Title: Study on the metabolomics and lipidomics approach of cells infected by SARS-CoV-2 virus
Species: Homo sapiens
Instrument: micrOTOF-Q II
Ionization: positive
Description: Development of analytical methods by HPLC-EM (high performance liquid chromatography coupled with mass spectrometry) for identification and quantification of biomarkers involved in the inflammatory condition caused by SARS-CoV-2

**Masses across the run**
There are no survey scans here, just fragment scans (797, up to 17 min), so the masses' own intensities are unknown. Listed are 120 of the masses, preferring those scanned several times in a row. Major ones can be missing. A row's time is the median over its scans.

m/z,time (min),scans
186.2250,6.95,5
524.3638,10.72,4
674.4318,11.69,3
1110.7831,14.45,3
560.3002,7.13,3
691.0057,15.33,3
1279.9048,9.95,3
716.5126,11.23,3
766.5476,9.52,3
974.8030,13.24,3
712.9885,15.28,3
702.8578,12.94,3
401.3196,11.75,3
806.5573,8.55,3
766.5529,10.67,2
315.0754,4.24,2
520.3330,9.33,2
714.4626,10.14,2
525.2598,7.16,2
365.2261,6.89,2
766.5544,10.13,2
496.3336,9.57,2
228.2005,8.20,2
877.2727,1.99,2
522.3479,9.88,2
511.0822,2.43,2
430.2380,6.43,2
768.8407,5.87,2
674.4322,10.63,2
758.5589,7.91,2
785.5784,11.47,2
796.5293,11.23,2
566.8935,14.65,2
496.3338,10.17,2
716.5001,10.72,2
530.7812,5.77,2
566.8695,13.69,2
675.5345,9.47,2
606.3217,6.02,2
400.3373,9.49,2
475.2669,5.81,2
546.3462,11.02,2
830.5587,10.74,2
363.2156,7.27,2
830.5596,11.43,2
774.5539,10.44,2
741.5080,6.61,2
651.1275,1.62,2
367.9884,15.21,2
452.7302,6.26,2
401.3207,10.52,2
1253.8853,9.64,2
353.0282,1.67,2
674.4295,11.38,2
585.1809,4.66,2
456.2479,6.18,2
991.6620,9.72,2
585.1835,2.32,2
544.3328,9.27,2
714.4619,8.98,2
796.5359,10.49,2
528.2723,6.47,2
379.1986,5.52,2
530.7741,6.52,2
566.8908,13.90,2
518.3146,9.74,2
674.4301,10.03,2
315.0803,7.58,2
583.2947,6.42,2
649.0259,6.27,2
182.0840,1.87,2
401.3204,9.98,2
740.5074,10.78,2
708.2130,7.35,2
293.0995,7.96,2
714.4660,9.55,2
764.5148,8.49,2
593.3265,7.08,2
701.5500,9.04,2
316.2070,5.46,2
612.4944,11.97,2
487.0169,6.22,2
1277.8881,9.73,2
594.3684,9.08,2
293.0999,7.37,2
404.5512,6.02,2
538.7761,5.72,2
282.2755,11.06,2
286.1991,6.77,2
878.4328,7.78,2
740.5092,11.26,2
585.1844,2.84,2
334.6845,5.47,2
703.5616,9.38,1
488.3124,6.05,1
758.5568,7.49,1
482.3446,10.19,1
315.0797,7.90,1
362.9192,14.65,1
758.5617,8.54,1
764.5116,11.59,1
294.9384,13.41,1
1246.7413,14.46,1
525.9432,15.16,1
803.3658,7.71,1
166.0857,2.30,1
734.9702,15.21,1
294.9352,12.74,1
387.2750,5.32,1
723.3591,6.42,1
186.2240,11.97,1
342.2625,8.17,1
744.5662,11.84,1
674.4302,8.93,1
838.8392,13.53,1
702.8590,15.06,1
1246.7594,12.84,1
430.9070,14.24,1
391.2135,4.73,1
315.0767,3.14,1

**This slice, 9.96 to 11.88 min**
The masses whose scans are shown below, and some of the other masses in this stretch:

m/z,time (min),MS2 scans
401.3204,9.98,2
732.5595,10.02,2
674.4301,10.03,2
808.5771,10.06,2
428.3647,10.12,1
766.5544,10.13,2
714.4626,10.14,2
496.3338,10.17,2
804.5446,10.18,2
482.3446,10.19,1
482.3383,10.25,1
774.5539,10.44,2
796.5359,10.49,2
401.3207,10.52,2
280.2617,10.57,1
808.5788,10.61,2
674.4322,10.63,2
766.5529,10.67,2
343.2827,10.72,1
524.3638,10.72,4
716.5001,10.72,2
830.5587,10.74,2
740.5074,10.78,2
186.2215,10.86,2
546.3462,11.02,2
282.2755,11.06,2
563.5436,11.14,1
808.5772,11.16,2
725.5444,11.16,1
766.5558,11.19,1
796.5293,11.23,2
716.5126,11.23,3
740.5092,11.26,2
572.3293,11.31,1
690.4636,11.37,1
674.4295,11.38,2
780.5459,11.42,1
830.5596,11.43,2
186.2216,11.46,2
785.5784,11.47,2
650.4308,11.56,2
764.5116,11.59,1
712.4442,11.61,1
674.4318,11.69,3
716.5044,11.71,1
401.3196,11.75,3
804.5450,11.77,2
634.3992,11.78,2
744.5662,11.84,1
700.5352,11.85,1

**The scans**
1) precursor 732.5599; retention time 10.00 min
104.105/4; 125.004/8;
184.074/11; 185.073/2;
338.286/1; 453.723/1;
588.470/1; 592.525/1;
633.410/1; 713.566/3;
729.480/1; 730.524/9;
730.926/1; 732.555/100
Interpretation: Tentative composition C39H79N3O7P+.

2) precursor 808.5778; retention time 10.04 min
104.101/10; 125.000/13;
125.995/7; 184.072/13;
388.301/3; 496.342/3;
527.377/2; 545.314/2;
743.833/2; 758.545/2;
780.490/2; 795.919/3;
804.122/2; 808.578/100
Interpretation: [M+H]+ of PC 38:5, C46H82NO8P (rule-based lipid annotation). Only the total of carbons and double bonds is known.
Annotated peaks:
808.578 C46H83NO8P+ (precursor)
758.545 C45H77NO6P+
388.301 C21H42NO5+
184.072 C5H15NO4P+
125.995 CH5NO4P+
125.000 C2H6O4P+

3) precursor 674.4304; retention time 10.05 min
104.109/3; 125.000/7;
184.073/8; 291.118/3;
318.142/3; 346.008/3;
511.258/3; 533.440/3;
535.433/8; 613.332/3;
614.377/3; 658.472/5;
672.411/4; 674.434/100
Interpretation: Tentative composition C35H65NO9P+. A better scan would help confirm this.

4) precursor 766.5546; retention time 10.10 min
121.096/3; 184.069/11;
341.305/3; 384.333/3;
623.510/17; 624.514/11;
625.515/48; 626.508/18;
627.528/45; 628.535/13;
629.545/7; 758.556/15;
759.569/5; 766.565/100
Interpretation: Fragments with one fitting formula: 121.096 C4H13N2O2+. No formula scored well. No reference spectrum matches.

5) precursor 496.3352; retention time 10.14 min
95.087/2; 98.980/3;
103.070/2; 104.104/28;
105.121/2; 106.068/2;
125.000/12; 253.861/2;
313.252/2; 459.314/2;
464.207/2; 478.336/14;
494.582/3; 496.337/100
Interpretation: Tentative composition C24H51NO7P+.

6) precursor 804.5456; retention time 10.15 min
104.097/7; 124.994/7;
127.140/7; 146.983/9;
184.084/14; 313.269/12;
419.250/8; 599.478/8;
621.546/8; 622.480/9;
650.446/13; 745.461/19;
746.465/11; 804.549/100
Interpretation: Tentative composition C44H80NNaO8P+.
Annotated peaks:
804.549 C44H80NNaO8P+ (precursor)
746.465 C40H70NNaO8P+ (C4H10 lost)
419.250 C19H41NaO6P+
146.983 C4H4O4P+

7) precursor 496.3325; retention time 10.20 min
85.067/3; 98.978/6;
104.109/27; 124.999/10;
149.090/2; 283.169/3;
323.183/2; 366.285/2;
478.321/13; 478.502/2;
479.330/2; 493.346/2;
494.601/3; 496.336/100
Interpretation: Tentative composition C24H51NO7P+. A better scan would help confirm this.

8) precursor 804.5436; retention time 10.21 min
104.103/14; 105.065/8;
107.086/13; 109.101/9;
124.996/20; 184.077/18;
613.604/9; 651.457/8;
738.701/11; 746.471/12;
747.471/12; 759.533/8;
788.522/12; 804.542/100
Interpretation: Fragments with one fitting formula: 109.101 C8H13+, 105.065 C3H9N2O2+. No formula scored well. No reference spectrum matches.

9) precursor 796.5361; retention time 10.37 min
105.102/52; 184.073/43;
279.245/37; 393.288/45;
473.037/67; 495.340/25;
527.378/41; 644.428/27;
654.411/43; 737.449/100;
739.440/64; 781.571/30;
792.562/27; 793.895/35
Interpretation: Fragments with one fitting formula: 105.102 C4H13N2O+. No formula scored well. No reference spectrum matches.

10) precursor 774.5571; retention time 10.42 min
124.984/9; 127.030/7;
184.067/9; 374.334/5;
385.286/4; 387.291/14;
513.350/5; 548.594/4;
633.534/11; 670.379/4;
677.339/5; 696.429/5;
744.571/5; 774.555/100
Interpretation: Tentative composition C42H81NO9P+.

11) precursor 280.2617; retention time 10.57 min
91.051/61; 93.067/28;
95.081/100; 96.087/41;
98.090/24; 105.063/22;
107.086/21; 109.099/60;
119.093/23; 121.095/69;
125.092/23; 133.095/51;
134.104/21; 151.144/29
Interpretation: Tentative composition C18H34NO+. Some main peaks are unassigned, so the spectrum may be mixed.

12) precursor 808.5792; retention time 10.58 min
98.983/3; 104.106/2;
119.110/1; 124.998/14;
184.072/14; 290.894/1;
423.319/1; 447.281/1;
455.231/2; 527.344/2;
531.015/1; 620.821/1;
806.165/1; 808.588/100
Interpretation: PC 38:5, C46H82NO8P, [M+H]+; phosphatidylcholine by its class-specific fragments. Sum composition; the individual chains are not resolved.
Annotated peaks:
808.588 C46H83NO8P+ (precursor)
527.344 C29H52O6P+
423.319 C22H48O5P+
184.072 C5H15NO4P+
104.106 C5H14NO+
98.983 H4O4P+

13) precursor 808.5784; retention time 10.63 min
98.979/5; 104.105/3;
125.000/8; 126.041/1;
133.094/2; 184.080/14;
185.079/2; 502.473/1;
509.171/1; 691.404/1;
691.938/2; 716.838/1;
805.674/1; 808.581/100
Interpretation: Tentative composition C46H83NO8P+.

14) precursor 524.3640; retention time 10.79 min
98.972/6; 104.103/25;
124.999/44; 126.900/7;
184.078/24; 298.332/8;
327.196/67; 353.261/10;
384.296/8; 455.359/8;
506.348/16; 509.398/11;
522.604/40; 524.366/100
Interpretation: The ion is C26H55NO7P+. A better scan would help confirm this.

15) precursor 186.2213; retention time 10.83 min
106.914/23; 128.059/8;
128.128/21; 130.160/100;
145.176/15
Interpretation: The ion is C12H28N+. A better scan would help confirm this.

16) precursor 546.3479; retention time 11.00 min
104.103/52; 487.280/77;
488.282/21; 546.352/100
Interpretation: The ion is C26H54NNaO7P+. A better scan would help confirm this.

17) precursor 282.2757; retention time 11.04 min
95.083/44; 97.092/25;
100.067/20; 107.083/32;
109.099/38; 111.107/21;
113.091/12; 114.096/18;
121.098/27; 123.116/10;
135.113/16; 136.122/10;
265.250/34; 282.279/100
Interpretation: Tentative composition C18H36NO+. Some main peaks are unassigned, so the spectrum may be mixed.

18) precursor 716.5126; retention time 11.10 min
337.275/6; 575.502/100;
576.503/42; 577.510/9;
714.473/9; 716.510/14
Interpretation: [M+H]+ of PE 34:2, C39H74NO8P (rule-based lipid annotation).
Annotated peaks:
716.510 C39H75NO8P+ (precursor)
575.502 C37H67O4+

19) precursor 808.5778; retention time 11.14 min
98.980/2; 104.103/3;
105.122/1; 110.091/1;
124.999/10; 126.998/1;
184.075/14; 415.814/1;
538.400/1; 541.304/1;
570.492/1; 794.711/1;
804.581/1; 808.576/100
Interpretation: Likely the lipid PC 38:5 (C46H82NO8P, [M+H]+).
Annotated peaks:
808.576 C46H83NO8P+ (precursor)
538.400 C31H57NO4P+
124.999 C2H6O4P+

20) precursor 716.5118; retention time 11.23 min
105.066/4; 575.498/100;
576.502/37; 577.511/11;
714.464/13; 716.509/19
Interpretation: Tentative composition C39H75NO8P+. A better scan would help confirm this.
Annotated peaks:
575.498 C37H67O4+

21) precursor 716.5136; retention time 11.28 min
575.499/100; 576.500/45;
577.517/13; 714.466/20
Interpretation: [M+H]+ of PE 34:2, C39H74NO8P (rule-based lipid annotation).
Annotated peaks:
577.517 C37H69O4+
575.499 C37H67O4+

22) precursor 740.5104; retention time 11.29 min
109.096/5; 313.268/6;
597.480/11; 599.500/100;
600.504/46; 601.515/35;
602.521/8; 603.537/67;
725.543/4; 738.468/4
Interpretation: The ion is C41H75NO8P+. Likely class: Glycerophospholipids.
Annotated peaks:
601.515 C39H69O4+
599.500 C39H67O4+

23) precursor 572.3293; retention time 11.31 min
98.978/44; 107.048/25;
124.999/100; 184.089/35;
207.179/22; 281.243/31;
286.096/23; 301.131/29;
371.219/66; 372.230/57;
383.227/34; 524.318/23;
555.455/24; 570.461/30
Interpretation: Tentative composition C29H51NO8P+. A better scan would help confirm this.

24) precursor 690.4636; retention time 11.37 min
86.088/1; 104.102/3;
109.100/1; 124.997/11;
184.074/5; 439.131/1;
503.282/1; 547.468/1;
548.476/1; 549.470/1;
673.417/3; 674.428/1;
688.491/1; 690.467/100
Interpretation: Tentative composition C36H69NO9P+.

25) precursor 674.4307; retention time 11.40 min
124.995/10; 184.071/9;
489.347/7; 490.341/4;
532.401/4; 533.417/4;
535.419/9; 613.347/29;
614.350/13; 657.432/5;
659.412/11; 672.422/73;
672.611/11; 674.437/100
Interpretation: Tentative composition C35H65NO9P+. A better scan would help confirm this.

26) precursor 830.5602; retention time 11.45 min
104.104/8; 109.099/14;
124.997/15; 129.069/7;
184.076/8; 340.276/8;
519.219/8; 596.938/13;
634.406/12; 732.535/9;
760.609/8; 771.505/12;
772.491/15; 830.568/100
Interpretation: Tentative composition C46H82NNaO8P+. The call may need more than this one scan.

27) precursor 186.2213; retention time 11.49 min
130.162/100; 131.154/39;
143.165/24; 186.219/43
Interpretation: Tentative composition C12H28N+. A better scan would help confirm this. Some main peaks are unassigned, so the spectrum may be mixed.

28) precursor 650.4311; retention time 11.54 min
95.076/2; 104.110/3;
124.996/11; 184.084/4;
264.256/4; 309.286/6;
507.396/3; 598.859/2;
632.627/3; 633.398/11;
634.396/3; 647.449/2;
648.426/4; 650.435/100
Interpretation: Tentative composition C33H65NO9P+. A better scan would help confirm this.

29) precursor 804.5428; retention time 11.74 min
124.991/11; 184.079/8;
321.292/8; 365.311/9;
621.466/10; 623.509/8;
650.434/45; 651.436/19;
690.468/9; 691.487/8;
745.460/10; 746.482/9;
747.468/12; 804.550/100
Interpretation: Tentative composition C44H80NNaO8P+. A better scan would help confirm this.

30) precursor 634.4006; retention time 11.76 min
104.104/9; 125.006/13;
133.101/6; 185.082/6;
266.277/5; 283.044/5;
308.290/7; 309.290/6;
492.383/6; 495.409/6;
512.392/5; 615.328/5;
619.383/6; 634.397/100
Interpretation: Fragments with one fitting formula: 133.101 C10H13+. No formula scored well. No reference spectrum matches.

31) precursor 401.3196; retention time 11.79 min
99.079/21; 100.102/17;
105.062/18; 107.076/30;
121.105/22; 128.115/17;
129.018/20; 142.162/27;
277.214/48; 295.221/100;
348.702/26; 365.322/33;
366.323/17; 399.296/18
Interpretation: Fragments with one fitting formula: 129.018 C5H5O4+. No formula scored well. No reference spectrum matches.

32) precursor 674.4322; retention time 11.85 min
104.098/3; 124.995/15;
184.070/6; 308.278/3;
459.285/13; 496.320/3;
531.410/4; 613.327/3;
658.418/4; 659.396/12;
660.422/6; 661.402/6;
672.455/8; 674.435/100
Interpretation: A weak lead: PS 29:1, C35H66NO10P, [M+H-H2O]+.

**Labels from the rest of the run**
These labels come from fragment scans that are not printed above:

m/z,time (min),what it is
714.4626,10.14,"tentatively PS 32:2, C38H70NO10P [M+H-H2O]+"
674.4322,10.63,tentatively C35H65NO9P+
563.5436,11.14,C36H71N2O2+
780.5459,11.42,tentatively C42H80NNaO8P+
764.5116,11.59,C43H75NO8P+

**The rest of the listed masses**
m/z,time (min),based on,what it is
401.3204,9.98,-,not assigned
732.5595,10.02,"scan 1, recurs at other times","tentatively C39H79N3O7P+ (perhaps background, or a peak's tail)"
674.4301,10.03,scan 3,tentatively C35H65NO9P+
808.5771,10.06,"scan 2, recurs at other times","PC 38:5, C46H82NO8P [M+H]+ (perhaps background, or a peak's tail)"
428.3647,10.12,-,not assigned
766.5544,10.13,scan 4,not assigned
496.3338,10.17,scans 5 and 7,tentatively C24H51NO7P+
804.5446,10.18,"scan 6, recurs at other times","tentatively C44H80NNaO8P+ (perhaps background, or a peak's tail)"
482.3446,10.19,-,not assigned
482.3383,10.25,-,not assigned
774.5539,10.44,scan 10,tentatively C42H81NO9P+
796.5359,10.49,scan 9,not assigned
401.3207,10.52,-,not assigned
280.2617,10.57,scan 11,tentatively C18H34NO+ (the spectrum may be mixed)
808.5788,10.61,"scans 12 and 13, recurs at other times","PC 38:5, C46H82NO8P [M+H]+ (perhaps background, or a peak's tail)"
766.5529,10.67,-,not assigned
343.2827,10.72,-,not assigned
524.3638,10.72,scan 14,probably C26H55NO7P+
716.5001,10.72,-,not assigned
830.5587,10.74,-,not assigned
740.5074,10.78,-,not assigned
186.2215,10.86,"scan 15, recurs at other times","probably C12H28N+ (perhaps background, or a peak's tail)"
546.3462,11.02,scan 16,probably C26H54NNaO7P+
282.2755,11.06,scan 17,tentatively C18H36NO+ (the spectrum may be mixed)
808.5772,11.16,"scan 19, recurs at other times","likely PC 38:5, C46H82NO8P [M+H]+ (perhaps background, or a peak's tail)"
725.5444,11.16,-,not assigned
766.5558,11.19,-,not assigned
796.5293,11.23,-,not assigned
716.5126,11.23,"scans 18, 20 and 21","PE 34:2, C39H74NO8P [M+H]+"
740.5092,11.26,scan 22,C41H75NO8P+
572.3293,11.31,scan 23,tentatively C29H51NO8P+
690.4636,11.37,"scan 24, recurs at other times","tentatively C36H69NO9P+ (perhaps background, or a peak's tail)"
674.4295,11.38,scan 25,tentatively C35H65NO9P+
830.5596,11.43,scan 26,tentatively C46H82NNaO8P+
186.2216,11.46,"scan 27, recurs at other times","tentatively C12H28N+ (the spectrum may be mixed) (perhaps background, or a peak's tail)"
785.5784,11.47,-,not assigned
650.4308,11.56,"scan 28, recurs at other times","tentatively C33H65NO9P+ (perhaps background, or a peak's tail)"
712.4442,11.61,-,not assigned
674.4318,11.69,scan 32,"tentatively PS 29:1, C35H66NO10P [M+H-H2O]+"
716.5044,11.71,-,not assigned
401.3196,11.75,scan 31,not assigned
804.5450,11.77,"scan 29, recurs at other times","tentatively C44H80NNaO8P+ (perhaps background, or a peak's tail)"
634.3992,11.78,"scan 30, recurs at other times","not assigned (perhaps background, or a peak's tail)"
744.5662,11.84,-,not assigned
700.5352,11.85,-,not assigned